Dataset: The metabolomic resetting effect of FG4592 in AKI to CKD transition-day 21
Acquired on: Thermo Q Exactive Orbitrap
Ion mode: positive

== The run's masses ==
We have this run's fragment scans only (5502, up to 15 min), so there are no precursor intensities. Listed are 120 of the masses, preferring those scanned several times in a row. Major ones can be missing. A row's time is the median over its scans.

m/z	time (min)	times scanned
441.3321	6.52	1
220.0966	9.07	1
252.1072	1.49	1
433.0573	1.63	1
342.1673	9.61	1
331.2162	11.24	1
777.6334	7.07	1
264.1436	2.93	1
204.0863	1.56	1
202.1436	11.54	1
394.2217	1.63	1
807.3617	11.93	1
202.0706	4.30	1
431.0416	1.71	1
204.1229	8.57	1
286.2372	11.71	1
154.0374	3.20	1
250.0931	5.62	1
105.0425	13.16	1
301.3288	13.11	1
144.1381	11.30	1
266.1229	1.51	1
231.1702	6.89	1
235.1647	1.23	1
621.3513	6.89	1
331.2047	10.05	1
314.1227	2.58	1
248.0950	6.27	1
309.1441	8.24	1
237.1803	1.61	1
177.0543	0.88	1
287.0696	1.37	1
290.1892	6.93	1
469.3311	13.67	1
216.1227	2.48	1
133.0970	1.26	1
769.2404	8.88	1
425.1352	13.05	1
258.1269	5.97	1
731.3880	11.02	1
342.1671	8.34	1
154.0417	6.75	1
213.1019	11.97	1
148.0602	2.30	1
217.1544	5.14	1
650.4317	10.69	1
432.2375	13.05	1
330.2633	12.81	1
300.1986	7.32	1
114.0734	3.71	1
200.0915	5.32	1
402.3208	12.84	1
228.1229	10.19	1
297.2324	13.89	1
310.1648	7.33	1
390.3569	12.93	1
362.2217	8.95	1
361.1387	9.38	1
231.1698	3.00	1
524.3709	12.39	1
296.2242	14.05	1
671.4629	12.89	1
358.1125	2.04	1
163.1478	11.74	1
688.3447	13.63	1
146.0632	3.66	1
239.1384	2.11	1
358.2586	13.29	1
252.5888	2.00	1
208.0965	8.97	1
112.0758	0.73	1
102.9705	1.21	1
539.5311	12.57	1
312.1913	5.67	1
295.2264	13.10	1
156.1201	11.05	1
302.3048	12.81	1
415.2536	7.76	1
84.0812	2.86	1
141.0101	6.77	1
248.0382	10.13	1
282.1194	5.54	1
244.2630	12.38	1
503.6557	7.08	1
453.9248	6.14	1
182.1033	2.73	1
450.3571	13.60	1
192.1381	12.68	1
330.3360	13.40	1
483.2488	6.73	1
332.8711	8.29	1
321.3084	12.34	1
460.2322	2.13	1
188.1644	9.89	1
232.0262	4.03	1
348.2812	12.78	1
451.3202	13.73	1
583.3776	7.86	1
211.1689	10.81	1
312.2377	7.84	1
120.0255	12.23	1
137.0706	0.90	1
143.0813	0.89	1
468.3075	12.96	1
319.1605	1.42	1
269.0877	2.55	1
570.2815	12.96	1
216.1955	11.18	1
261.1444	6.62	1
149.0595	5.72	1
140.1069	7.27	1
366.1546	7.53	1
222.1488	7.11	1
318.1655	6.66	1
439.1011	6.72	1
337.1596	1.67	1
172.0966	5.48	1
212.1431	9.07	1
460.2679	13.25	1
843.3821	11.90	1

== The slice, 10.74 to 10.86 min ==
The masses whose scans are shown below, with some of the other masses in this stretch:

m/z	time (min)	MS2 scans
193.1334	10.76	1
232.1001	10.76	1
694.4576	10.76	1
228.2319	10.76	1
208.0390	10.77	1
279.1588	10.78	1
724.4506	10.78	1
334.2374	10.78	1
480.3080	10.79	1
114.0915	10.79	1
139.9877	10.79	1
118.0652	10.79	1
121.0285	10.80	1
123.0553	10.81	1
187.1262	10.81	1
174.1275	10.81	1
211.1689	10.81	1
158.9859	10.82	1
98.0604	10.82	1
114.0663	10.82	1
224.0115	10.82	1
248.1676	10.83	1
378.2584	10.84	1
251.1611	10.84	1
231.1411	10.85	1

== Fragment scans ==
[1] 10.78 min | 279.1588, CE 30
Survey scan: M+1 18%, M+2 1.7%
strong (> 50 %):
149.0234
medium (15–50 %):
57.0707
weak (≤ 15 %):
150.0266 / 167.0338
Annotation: Tentatively Dibutyl phthalate, CCCCOC(=O)c1ccccc1C(=O)OCCCC or a related isomer (C16H22O4, [M+H]+).
Assigned peaks:
  57.0707 = C4H9+
  149.0234 = C8H5O3+

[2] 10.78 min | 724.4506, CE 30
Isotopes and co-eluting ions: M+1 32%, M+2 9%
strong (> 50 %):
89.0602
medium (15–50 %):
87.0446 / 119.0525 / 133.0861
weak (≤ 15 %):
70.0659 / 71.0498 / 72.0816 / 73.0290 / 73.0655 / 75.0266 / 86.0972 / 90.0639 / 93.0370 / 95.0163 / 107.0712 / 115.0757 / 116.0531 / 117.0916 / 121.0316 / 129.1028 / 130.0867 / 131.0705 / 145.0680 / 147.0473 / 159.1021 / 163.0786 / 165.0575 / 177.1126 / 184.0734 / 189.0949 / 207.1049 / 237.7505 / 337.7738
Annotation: Small ions: 133.0861 C6H13O3+, 115.0757 C6H11O2+, 89.0602 C4H9O2+, 87.0446 C4H7O2+, 73.0290 C3H5O2+, 71.0498 C4H7O+. Often a marker: 133.0861 (polyethylene glycol unit), 89.0602 (polyethylene glycol unit); isomers are possible. No confident formula. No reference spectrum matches.

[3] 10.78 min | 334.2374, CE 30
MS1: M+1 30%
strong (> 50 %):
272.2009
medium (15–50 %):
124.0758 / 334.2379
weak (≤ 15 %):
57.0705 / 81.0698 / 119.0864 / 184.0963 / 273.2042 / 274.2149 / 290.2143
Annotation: Ion formula probably C20H32NO3+.
Assigned peaks:
  124.0758 = C7H10NO+
  272.2009 = C18H26NO+ (C2H6O2 lost)
  334.2379 = C20H32NO3+ (precursor)

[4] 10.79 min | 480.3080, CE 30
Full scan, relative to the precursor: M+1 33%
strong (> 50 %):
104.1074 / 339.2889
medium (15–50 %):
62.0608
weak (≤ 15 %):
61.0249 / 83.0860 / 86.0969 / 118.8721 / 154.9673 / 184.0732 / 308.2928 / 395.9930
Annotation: Composition C23H47NO7P+; not identified further.
Assigned peaks:
  62.0608 = C2H8NO+
  83.0860 = C6H11+
  86.0969 = C5H12N+
  104.1074 = C5H14NO+
  184.0732 = C5H15NO4P+
  339.2889 = C21H39O3+

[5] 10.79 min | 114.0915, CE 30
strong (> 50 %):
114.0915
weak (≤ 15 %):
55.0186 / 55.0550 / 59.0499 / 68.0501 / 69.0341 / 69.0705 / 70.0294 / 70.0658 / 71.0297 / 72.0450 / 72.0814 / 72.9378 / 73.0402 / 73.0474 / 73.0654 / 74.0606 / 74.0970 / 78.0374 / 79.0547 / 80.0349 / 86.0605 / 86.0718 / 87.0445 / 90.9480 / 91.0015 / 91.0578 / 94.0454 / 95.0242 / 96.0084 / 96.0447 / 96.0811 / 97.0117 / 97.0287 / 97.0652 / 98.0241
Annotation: Likely formula C6H11NO ([M+H]+, ion C6H12NO+). The spectrum may be mixed.
Possible structures for C6H11NO [M+H]+ (probability):
  Caprolactam, OC1=NCCCCC1 22%
  2-hydroxyhexanenitrile, CCCCC(O)C#N 4%
  not listed 74%
Assigned peaks:
  55.0186 = C3H3O+ (C3H9N lost)
  55.0550 = C4H7+ (C2H5NO lost)
  59.0499 = C3H7O+ (C3H5N lost)
  68.0501 = C4H6N+ (C2H6O lost)
  69.0341 = C4H5O+ (C2H7N lost)
  69.0705 = C5H9+ (CH3NO lost)
  70.0294 = C3H4NO+ (C3H8 lost)
  70.0658 = C4H8N+ (C2H4O lost)
  72.0450 = C3H6NO+ (C3H6 lost)
  72.0814 = C4H10N+ (C2H2O lost)
  73.0654 = C4H9O+ (C2H3N lost)
  74.0606 = C3H8NO+ (C3H4 lost)
  79.0547 = C6H7+ (H2O + NH3 lost)
  86.0605 = C4H8NO+ (C2H4 lost)
  96.0811 = C6H10N+ (H2O lost)
  97.0652 = C6H9O+ (NH3 lost)
  114.0915 = C6H12NO+ (precursor)

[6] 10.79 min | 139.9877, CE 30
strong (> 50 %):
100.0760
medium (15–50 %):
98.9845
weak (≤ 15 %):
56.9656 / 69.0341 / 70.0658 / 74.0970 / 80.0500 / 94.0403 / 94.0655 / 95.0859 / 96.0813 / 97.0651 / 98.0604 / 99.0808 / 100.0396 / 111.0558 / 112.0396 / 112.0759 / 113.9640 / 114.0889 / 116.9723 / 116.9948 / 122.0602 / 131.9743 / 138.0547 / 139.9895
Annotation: No confident formula. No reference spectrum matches. The spectrum may be mixed.

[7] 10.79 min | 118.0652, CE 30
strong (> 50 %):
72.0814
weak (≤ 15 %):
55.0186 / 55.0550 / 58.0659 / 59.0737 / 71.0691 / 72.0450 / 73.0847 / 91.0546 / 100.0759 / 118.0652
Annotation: Composition C8H8N+; not identified further. A better scan would help confirm this. Some main peaks are unassigned, so the spectrum may be mixed. The spectrum may be mixed.

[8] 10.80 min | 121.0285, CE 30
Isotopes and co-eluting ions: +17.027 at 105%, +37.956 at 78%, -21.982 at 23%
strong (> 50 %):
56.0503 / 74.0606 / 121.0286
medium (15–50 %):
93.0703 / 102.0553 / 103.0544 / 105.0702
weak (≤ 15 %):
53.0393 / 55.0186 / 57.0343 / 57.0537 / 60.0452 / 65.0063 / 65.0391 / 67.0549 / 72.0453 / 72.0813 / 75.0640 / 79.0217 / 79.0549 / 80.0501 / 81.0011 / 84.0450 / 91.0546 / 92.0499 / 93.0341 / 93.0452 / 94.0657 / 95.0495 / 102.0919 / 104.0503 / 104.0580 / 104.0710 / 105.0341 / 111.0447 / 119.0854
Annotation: Ion formula probably C7H5O2+. This spectrum alone may not be enough to confirm it.

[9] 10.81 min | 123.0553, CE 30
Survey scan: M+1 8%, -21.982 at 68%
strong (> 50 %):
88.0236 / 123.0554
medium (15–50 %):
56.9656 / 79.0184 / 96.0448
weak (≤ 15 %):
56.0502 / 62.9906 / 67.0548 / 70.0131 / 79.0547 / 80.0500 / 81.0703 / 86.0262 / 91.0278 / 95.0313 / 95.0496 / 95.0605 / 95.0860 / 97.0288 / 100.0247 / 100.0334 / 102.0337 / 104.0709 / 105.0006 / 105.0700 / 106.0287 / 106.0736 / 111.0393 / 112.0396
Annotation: Likely formula C6H6N2O ([M+H]+, ion C6H7N2O+).

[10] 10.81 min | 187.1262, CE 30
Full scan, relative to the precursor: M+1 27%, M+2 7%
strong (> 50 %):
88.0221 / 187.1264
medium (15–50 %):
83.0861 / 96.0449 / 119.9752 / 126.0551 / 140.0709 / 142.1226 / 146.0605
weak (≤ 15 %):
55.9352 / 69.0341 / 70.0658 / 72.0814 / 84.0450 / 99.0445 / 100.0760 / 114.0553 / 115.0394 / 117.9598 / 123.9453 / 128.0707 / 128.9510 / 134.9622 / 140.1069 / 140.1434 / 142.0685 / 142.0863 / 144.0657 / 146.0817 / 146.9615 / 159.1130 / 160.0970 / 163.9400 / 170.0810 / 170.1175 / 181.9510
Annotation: Small ions: 140.1434 C9H18N+, 83.0861 C6H11+, 72.0814 C4H10N+, 70.0658 C4H8N+. No confident formula. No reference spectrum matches.

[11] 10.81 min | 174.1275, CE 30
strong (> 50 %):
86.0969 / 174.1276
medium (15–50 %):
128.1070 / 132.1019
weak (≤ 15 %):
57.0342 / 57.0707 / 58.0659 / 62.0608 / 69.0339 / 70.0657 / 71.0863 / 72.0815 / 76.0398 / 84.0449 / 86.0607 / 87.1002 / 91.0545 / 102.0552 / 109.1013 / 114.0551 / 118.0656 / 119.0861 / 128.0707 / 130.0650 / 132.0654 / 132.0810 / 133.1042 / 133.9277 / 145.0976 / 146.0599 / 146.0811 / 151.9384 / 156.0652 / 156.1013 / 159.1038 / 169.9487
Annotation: Ion formula probably C12H16N+. The spectrum may be mixed.
Possible structures for C12H15N [M+H]+ (probability):
  3-(2-methylpropyl)-1H-indole, CC(C)Cc1c[nH]c2ccccc12 13%
  3-butyl-1H-indole, CCCCc1c[nH]c2ccccc12 6%
  not listed 81%
Assigned peaks:
  57.0707 = C4H9+
  71.0863 = C5H11+
  86.0969 = C5H12N+ (C7H4 lost)
  118.0656 = C8H8N+ (C4H8 lost)
  130.0650 = C9H8N+ (C3H8 lost)
  132.0810 = C9H10N+ (C3H6 lost)
  174.1276 = C12H16N+ (precursor)

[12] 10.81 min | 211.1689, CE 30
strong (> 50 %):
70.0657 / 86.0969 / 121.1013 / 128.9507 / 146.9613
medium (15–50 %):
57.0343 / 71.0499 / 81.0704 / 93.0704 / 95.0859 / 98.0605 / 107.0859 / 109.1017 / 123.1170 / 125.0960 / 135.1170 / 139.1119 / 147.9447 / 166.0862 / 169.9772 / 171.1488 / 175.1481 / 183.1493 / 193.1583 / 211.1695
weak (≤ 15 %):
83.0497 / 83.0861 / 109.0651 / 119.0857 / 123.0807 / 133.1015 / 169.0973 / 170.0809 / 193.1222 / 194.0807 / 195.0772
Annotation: Small ions: 139.1119 C9H15O+, 135.1170 C10H15+, 125.0960 C8H13O+, 123.1170 C9H15+, 123.0807 C8H11O+, 121.1013 C9H13+, 109.1017 C8H13+, 109.0651 C7H9O+, 107.0859 C8H11+, 95.0859 C7H11+, 93.0704 C7H9+, 83.0861 C6H11+, 83.0497 C5H7O+, 81.0704 C6H9+, 71.0499 C4H7O+. No confident formula. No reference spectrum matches. The spectrum may be mixed.

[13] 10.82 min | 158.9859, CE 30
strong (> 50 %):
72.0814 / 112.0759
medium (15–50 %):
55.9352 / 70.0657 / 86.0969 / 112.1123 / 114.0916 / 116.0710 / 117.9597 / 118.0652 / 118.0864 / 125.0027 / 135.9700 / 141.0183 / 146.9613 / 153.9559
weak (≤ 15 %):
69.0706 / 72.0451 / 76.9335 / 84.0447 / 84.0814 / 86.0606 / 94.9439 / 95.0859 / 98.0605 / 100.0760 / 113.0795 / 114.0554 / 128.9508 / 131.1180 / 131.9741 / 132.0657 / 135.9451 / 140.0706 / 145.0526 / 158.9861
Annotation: No confident formula. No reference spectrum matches. The spectrum may be mixed.

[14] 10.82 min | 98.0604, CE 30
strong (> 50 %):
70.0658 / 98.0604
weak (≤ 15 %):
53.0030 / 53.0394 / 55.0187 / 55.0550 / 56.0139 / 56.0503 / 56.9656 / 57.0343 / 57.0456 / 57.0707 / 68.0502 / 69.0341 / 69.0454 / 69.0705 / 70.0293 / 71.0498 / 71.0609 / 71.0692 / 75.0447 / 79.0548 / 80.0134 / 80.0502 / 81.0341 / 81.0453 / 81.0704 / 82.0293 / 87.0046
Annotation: Ion formula probably C5H8NO+. The spectrum may be mixed.
Assigned peaks:
  53.0394 = C4H5+ (CH3NO lost)
  55.0187 = C3H3O+ (C2H5N lost)
  55.0550 = C4H7+ (HNCO lost)
  56.0503 = C3H6N+ (C2H2O lost)
  57.0343 = C3H5O+ (C2H3N lost)
  68.0502 = C4H6N+ (CH2O lost)
  69.0341 = C4H5O+ (CH3N lost)
  70.0293 = C3H4NO+ (C2H4 lost)
  70.0658 = C4H8N+ (CO lost)
  71.0498 = C4H7O+ (HCN lost)
  80.0502 = C5H6N+ (H2O lost)
  81.0341 = C5H5O+ (NH3 lost)
  82.0293 = C4H4NO+ (CH4 lost)
  98.0604 = C5H8NO+ (precursor)

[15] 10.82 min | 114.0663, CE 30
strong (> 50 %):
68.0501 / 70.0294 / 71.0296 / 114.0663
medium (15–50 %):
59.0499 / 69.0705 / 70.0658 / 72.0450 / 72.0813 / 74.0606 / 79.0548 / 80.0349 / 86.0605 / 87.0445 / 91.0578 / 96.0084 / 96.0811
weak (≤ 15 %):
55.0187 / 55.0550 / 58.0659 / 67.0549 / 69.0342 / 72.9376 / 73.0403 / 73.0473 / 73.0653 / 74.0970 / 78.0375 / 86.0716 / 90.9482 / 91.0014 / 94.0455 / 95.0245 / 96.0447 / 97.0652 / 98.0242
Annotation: Ion formula probably C4H8N3O+. This spectrum alone may not be enough to confirm it. The spectrum may be mixed.

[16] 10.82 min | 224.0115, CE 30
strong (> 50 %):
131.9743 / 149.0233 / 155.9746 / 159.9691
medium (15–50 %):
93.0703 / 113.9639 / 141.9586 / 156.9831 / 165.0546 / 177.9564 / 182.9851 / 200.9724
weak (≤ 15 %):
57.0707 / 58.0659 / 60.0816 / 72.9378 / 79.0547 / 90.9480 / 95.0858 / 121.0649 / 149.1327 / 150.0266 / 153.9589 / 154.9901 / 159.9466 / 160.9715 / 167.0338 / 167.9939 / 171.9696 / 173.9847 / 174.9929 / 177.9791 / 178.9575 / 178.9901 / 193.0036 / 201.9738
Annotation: No confident formula. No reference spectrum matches. The spectrum may be mixed.

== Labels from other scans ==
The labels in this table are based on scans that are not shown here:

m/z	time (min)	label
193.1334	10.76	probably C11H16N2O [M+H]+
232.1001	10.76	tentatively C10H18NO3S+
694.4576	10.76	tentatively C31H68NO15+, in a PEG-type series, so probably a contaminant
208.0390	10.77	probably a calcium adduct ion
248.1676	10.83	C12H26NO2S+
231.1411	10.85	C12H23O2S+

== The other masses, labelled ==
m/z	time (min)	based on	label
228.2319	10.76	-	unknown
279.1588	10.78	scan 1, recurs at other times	tentatively Dibutyl phthalate or an isomer, C16H22O4 [M+H]+, usually a lab contaminant (perhaps background, or a peak's tail)
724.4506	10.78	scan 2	unknown
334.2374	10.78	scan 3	tentatively C20H32NO3+
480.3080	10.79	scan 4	C23H47NO7P+
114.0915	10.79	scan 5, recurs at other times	probably C6H11NO [M+H]+ (the spectrum may be mixed) (perhaps background, or a peak's tail)
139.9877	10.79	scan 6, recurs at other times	unknown (perhaps background, or a peak's tail)
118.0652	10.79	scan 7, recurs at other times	probably C8H8N+ (the spectrum may be mixed) (perhaps background, or a peak's tail)
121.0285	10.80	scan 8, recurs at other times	tentatively C7H5O2+ (perhaps background, or a peak's tail)
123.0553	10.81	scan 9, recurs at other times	probably C6H6N2O [M+H]+ (perhaps background, or a peak's tail)
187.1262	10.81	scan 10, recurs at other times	unknown (perhaps background, or a peak's tail)
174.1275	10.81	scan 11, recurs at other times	tentatively C12H16N+ (the spectrum may be mixed) (perhaps background, or a peak's tail)
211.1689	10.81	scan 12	unknown
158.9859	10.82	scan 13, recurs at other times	unknown (perhaps background, or a peak's tail)
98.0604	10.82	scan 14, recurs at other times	tentatively C5H8NO+ (the spectrum may be mixed) (perhaps background, or a peak's tail)
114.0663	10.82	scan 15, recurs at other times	tentatively C4H8N3O+ (the spectrum may be mixed) (perhaps background, or a peak's tail)
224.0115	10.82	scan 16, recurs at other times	unknown (perhaps background, or a peak's tail)
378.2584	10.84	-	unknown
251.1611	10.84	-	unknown